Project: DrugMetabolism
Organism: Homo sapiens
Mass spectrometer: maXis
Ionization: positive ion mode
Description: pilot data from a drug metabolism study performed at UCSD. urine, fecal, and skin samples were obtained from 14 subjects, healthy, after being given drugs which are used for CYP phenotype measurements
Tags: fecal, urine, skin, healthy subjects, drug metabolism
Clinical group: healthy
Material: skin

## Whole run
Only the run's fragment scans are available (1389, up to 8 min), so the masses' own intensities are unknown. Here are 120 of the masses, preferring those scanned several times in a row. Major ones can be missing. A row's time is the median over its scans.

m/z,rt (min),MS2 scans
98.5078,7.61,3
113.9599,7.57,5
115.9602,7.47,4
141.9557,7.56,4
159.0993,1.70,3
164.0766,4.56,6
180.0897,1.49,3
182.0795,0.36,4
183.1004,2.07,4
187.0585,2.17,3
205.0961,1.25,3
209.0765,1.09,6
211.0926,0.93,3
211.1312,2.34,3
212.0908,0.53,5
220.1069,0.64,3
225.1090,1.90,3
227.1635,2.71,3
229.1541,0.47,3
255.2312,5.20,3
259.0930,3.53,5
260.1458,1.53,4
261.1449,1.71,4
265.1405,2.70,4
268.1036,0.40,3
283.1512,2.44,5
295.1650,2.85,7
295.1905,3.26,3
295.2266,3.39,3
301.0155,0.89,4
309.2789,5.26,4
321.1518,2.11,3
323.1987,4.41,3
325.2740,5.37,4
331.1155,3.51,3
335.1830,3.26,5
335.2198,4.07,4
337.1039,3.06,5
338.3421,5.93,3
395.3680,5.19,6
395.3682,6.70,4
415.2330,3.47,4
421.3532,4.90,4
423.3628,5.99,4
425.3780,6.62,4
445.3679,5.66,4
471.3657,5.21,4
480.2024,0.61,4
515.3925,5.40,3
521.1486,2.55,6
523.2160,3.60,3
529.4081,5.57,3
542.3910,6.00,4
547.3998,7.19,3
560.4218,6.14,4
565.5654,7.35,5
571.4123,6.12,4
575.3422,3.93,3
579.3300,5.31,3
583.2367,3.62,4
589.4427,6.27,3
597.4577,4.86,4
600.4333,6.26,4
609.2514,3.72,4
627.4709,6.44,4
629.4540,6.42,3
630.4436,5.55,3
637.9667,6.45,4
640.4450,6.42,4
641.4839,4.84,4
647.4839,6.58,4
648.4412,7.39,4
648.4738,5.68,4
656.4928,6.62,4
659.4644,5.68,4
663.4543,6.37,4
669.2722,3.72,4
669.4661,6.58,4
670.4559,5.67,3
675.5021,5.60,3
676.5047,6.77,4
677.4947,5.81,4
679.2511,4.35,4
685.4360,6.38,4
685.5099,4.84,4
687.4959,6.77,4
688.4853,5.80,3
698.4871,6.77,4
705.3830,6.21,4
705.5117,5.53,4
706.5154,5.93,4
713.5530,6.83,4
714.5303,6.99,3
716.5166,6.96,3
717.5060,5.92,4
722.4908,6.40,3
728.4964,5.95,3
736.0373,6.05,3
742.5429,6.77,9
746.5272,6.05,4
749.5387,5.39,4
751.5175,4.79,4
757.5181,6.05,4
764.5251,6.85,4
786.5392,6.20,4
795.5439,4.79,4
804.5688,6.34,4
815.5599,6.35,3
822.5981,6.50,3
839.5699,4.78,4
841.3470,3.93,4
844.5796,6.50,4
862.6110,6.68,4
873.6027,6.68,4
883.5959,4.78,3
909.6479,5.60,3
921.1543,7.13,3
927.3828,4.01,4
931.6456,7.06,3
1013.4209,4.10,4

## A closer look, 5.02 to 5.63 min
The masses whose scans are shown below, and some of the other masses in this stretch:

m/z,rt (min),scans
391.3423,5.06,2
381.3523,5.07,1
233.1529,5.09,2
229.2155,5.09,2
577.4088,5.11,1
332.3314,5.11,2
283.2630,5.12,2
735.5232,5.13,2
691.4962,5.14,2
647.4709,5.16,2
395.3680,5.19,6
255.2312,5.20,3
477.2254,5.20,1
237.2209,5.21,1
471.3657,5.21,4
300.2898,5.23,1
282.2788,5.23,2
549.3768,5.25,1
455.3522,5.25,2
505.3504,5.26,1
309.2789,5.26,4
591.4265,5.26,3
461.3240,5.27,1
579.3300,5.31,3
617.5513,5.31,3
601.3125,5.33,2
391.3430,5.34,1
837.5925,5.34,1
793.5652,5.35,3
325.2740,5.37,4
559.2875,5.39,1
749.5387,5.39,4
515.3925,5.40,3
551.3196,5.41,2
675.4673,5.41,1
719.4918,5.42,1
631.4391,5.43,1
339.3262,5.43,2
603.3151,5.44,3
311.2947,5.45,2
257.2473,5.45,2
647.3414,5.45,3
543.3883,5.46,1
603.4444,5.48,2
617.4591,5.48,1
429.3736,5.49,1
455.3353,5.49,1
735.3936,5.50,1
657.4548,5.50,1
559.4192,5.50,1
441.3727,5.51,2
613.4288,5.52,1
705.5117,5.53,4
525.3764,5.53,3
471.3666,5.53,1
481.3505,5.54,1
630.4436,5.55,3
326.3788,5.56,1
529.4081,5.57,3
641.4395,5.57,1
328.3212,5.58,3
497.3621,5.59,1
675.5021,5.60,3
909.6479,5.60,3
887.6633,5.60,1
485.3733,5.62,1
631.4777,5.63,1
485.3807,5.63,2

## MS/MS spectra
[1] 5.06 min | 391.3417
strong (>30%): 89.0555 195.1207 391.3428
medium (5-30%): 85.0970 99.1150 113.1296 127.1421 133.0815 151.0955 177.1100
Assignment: Likely formula C22H46O5 ([M+H]+, ion C22H47O5+). A better scan would help confirm this.
Chance of each structure for C22H46O5 [M+H]+: 2-[2-[2-(2-tetradecoxyethoxy)ethoxy]ethoxy]ethanol, CCCCCCCCCCCCCCOCCOCCOCCOCCO 28% | 2-[2-[2-(2-tetradecan-6-yloxyethoxy)ethoxy]ethoxy]ethanol, CCCCCCCCC(CCCCC)OCCOCCOCCOCCO 5% | 2-[2-[2-(2-tetradecan-7-yloxyethoxy)ethoxy]ethoxy]ethanol, CCCCCCCC(CCCCCC)OCCOCCOCCOCCO 3% | not listed 64%
Peaks: 99.1150 C7H15+ | 151.0955 C6H15O4+ | 195.1207 C8H19O5+ | 391.3428 C22H47O5+ (precursor)

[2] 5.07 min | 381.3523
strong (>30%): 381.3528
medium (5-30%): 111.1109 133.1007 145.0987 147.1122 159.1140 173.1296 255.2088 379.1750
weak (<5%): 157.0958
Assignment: Ion formula probably C28H45+.

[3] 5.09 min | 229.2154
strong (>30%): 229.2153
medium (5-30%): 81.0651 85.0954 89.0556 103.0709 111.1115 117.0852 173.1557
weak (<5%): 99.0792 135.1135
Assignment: Likely formula C14H28O2 ([M+H]+, ion C14H29O2+).

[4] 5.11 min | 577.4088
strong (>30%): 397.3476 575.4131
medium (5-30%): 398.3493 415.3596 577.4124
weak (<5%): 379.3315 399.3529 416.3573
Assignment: Ion formula probably C34H57O7+. A better scan would help confirm this.
Chance of each structure for C34H56O7 [M+H]+: CC1CCC2(CC3CC4C5CCC6CC(OC7OC(CO)C(O)C(O)C7O)CCC6(C)C5CCC4(C)C3C2C)OC1 16% | CC(C)C(C)CCC(C)C1CCC2C3CC=C4CC(OC5OC(CO)C(O)C(O)C5O)CCC4(C)C3C(=O)CC12C 10% | not listed 74%
Peaks: 397.3476 C28H45O+ | 415.3596 C28H47O2+ | 577.4124 C34H57O7+ (precursor)

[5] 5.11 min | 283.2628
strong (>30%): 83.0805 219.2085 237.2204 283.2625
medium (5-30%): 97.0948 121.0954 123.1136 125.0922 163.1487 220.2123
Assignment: Likely formula C18H34O2 ([M+H]+, ion C18H35O2+).

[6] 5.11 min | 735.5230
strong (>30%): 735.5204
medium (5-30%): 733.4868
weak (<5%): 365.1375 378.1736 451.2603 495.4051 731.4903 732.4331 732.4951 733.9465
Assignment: Ion formula probably C37H76NaO12+. This ion alone may not settle the call.

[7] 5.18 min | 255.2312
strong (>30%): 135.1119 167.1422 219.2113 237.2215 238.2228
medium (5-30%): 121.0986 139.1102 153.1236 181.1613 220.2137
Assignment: The ion is C16H31O2+. A better scan would help confirm this. Much of the strong signal is not assigned to this ion.

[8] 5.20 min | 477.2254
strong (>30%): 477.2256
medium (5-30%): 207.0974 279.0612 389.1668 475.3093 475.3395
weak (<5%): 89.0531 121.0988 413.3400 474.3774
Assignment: The ion is C27H34NaO6+. A better scan would help confirm this.

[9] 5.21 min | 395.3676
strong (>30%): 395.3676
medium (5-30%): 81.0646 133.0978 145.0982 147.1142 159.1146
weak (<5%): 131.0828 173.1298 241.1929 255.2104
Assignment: Ion formula probably C29H47+. A better scan would help confirm this.

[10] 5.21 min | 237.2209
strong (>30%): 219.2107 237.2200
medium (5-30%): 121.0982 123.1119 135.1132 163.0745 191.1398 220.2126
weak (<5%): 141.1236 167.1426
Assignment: The ion is C16H29O+.

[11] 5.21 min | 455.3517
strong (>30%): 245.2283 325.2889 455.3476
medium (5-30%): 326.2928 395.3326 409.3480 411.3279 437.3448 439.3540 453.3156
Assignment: The ion is C30H47O3+.

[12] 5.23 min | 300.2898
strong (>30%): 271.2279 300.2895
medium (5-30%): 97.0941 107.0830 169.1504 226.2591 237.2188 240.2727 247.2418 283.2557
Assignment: Ion formula probably C18H38NO2+.

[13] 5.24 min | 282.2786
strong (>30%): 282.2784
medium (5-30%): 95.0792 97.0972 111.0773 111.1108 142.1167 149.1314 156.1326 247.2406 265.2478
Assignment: Likely formula C18H35NO ([M+H]+, ion C18H36NO+).

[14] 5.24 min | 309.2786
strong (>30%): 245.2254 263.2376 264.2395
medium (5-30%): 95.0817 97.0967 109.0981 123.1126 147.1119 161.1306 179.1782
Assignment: The ion is C20H37O2+. A better scan would help confirm this. Much of the strong signal is not assigned to this ion.

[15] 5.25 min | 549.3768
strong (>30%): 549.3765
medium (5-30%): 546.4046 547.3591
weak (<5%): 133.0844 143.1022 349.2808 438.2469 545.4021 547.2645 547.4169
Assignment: Ion formula probably C32H53O7+.

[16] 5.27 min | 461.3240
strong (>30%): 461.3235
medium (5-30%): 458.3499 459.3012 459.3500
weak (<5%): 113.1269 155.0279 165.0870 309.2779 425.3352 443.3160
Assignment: Ion formula probably C28H45O5+. A better scan would help confirm this.

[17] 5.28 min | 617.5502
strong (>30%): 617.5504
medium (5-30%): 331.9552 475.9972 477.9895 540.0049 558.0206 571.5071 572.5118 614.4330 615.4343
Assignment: The ion is C40H73O4+. A better scan would help confirm this.

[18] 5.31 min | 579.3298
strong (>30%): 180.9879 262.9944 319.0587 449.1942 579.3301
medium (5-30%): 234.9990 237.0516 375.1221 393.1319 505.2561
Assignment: Ion formula probably C28H52O10P+.
Peaks: 180.9879 C4H6O6P+ | 234.9990 C7H8O7P+ | 393.1319 C16H26O9P+ | 449.1942 C20H34O9P+ | 505.2561 C24H42O9P+ (C4H10O lost) | 579.3301 C28H52O10P+ (precursor)

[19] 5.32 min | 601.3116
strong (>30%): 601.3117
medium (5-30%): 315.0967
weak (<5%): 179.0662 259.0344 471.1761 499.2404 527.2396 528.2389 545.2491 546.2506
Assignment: Likely formula C28H51O10P ([M+Na]+, ion C28H51NaO10P+). A better scan would help confirm this.
Peaks: 179.0662 C8H12NaO3+ | 471.1761 C20H33NaO9P+ | 527.2396 C24H41NaO9P+ (C4H10O lost) | 545.2491 C24H43NaO10P+ (C4H8 lost) | 601.3117 C28H51NaO10P+ (precursor)

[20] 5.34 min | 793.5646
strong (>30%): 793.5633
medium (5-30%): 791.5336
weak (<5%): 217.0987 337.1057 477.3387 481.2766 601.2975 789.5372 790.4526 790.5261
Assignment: Ion formula probably C40H82NaO13+. This ion alone may not settle the call.

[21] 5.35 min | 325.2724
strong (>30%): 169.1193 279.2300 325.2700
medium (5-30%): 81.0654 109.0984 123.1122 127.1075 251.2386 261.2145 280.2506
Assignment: Ion formula probably C20H37O3+.

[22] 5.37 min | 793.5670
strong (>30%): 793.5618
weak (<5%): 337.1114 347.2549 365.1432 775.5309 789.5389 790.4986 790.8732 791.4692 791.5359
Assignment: Ion formula probably C40H82NaO13+. This ion alone may not settle the call.

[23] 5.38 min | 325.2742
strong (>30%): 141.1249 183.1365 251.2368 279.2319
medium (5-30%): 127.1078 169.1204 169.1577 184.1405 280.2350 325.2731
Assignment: Tentatively the lipid FA 18:2;O ethyl ester (C20H36O3, [M+H]+).
Peaks: 169.1204 C10H17O2+ | 169.1577 C11H21O+ | 183.1365 C11H19O2+ | 251.2368 C17H31O+ (C3H6O2 lost) | 279.2319 C18H31O2+ (C2H6O lost) | 325.2731 C20H37O3+ (precursor)

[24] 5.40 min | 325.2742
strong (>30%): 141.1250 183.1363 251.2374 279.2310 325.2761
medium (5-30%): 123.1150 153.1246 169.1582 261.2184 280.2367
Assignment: Tentatively the lipid FA 18:2;O ethyl ester (C20H36O3, [M+H]+).
Peaks: 123.1150 C9H15+ | 141.1250 C9H17O+ | 169.1582 C11H21O+ | 183.1363 C11H19O2+ | 251.2374 C17H31O+ (C3H6O2 lost) | 261.2184 C18H29O+ | 279.2310 C18H31O2+ (C2H6O lost) | 325.2761 C20H37O3+ (precursor)

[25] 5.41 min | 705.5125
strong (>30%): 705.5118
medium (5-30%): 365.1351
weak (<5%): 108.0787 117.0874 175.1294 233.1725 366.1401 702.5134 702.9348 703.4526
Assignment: Ion formula probably C36H74NaO11+. This ion alone may not settle the call.

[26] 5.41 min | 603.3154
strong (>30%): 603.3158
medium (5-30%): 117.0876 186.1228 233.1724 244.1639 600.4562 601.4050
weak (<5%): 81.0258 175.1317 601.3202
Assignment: Ion formula probably C28H51NaO10P+. The selected precursor is its M+2 isotope peak.

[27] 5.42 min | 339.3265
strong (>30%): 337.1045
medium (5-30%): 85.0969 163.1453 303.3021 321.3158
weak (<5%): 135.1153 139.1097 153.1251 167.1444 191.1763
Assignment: Ion formula probably C22H43O2+. Much of the strong signal is not assigned to this ion.

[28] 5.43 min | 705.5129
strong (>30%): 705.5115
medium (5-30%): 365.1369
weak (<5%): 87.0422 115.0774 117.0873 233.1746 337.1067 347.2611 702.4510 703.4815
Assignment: Ion formula probably C36H74NaO11+. This ion alone may not settle the call.

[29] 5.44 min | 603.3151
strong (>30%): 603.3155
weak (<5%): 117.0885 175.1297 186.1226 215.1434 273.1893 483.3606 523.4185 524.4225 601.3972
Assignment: Ion formula probably C28H51NaO10P+. The selected precursor is its M+2 isotope peak.

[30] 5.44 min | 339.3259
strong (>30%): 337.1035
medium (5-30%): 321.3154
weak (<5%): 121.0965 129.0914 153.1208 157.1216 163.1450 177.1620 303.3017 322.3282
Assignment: The ion is C22H43O2+. A better scan would help confirm this. Much of the strong signal is not assigned to this ion.

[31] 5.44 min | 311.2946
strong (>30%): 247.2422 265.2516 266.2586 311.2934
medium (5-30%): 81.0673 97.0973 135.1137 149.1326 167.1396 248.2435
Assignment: Tentatively the lipid FA 18:1 ethyl ester (C20H38O2, [M+H]+).

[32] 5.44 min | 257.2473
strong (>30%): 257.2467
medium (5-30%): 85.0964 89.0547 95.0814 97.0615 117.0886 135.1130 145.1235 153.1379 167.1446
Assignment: Ion formula probably C16H33O2+.

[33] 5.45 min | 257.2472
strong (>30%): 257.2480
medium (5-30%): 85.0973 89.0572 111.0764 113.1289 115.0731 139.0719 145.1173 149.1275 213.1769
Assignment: Likely formula C16H32O2 ([M+H]+, ion C16H33O2+).

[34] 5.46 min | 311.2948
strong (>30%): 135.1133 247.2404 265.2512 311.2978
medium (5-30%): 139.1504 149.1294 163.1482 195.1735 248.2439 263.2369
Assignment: Precursor loses C2H6O to 265.2512. Formula: undetermined. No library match.

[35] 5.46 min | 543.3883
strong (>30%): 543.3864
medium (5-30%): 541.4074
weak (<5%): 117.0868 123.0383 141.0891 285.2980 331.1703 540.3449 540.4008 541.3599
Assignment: Ion formula probably C28H56NaO8+. This ion alone may not settle the call.

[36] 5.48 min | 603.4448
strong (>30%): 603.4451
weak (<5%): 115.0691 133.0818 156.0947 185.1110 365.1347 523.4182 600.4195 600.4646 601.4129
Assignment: The ion is C31H64NaO9+. This ion alone may not settle the call.

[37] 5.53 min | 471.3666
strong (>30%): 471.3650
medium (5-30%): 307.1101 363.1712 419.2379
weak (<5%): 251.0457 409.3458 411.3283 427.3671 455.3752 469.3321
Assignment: Ion formula probably C25H52NaO6+. This ion alone may not settle the call.

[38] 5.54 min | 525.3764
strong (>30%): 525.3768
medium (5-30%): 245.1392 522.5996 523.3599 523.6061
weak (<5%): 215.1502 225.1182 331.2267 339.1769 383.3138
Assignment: Ion formula probably C28H54NaO7+. A better scan would help confirm this.

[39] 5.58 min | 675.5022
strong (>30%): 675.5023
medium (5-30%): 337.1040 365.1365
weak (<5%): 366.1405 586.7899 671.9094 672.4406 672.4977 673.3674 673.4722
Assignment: Ion formula probably C35H72NaO10+. This ion alone may not settle the call.

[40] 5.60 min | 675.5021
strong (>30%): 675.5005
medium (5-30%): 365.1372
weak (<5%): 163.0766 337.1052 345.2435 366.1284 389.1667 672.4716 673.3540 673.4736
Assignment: Ion formula probably C35H72NaO10+. This ion alone may not settle the call.

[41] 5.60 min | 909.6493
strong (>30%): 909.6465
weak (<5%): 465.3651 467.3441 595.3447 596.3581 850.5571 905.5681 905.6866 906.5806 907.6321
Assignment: Ion formula probably C46H94NaO15+. This ion alone may not settle the call.

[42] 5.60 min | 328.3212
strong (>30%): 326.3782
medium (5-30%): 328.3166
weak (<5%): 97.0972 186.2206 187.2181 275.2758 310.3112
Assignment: Ion formula probably C20H42NO2+. Much of the strong signal is not assigned to this ion.

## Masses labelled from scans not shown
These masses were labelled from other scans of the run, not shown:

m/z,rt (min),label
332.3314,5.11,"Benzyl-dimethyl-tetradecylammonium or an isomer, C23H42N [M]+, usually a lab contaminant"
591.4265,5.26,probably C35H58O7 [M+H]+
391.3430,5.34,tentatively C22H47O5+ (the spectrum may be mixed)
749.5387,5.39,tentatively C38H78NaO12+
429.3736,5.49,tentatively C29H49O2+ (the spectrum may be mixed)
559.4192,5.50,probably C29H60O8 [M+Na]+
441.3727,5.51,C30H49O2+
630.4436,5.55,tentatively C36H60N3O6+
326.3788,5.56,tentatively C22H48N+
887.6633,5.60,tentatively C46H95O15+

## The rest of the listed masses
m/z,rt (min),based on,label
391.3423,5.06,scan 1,probably C22H46O5 [M+H]+
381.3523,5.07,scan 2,tentatively C28H45+
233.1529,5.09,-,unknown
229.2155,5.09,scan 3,probably C14H28O2 [M+H]+
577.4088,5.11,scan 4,tentatively C34H57O7+
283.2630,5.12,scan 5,probably C18H34O2 [M+H]+
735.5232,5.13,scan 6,tentatively C37H76NaO12+
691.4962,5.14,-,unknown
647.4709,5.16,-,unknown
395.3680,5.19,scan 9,tentatively C29H47+
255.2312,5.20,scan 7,probably C16H31O2+ (the spectrum may be mixed)
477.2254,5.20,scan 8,probably C27H34NaO6+
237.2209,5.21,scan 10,probably C16H29O+
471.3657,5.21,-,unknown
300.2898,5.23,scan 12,tentatively C18H38NO2+
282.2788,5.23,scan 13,probably C18H35NO [M+H]+
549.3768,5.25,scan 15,tentatively C32H53O7+
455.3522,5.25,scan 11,probably C30H47O3+
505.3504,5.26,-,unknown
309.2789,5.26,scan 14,probably C20H37O2+ (the spectrum may be mixed)
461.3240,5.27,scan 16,tentatively C28H45O5+
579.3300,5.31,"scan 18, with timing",probably [M+H]+ of the molecule that gives 601.3125 (C28H51O10P)
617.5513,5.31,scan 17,probably C40H73O4+
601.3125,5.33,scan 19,probably C28H51O10P [M+Na]+
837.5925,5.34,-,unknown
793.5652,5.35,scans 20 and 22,tentatively C40H82NaO13+
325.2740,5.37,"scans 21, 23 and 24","tentatively FA 18:2;O ethyl ester, C20H36O3 [M+H]+"
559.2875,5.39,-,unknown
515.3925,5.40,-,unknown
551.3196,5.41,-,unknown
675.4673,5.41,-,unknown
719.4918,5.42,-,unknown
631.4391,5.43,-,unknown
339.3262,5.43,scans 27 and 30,tentatively C22H43O2+ (the spectrum may be mixed)
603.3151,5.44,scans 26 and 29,perhaps an isotope peak of C28H51NaO10P+
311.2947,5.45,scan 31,"tentatively FA 18:1 ethyl ester, C20H38O2 [M+H]+"
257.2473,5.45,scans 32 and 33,probably C16H32O2 [M+H]+
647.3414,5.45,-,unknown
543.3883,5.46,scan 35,tentatively C28H56NaO8+
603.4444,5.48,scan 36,probably C31H64NaO9+
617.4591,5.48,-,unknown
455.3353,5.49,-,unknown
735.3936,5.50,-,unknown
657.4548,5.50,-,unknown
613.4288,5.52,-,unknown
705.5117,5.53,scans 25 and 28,tentatively C36H74NaO11+
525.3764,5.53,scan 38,tentatively C28H54NaO7+
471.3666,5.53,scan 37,tentatively C25H52NaO6+
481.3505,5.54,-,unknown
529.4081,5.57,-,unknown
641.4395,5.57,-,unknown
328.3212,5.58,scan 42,tentatively C20H42NO2+ (the spectrum may be mixed)
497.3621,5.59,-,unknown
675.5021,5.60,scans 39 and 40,tentatively C35H72NaO10+
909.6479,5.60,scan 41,tentatively C46H94NaO15+
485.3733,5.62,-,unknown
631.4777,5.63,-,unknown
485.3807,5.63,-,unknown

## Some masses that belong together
- At 5.33 min, 2 masses probably come from one molecule, C28H51O10P: 601.3125 [M+Na]+ and 579.3300 [M+H]+.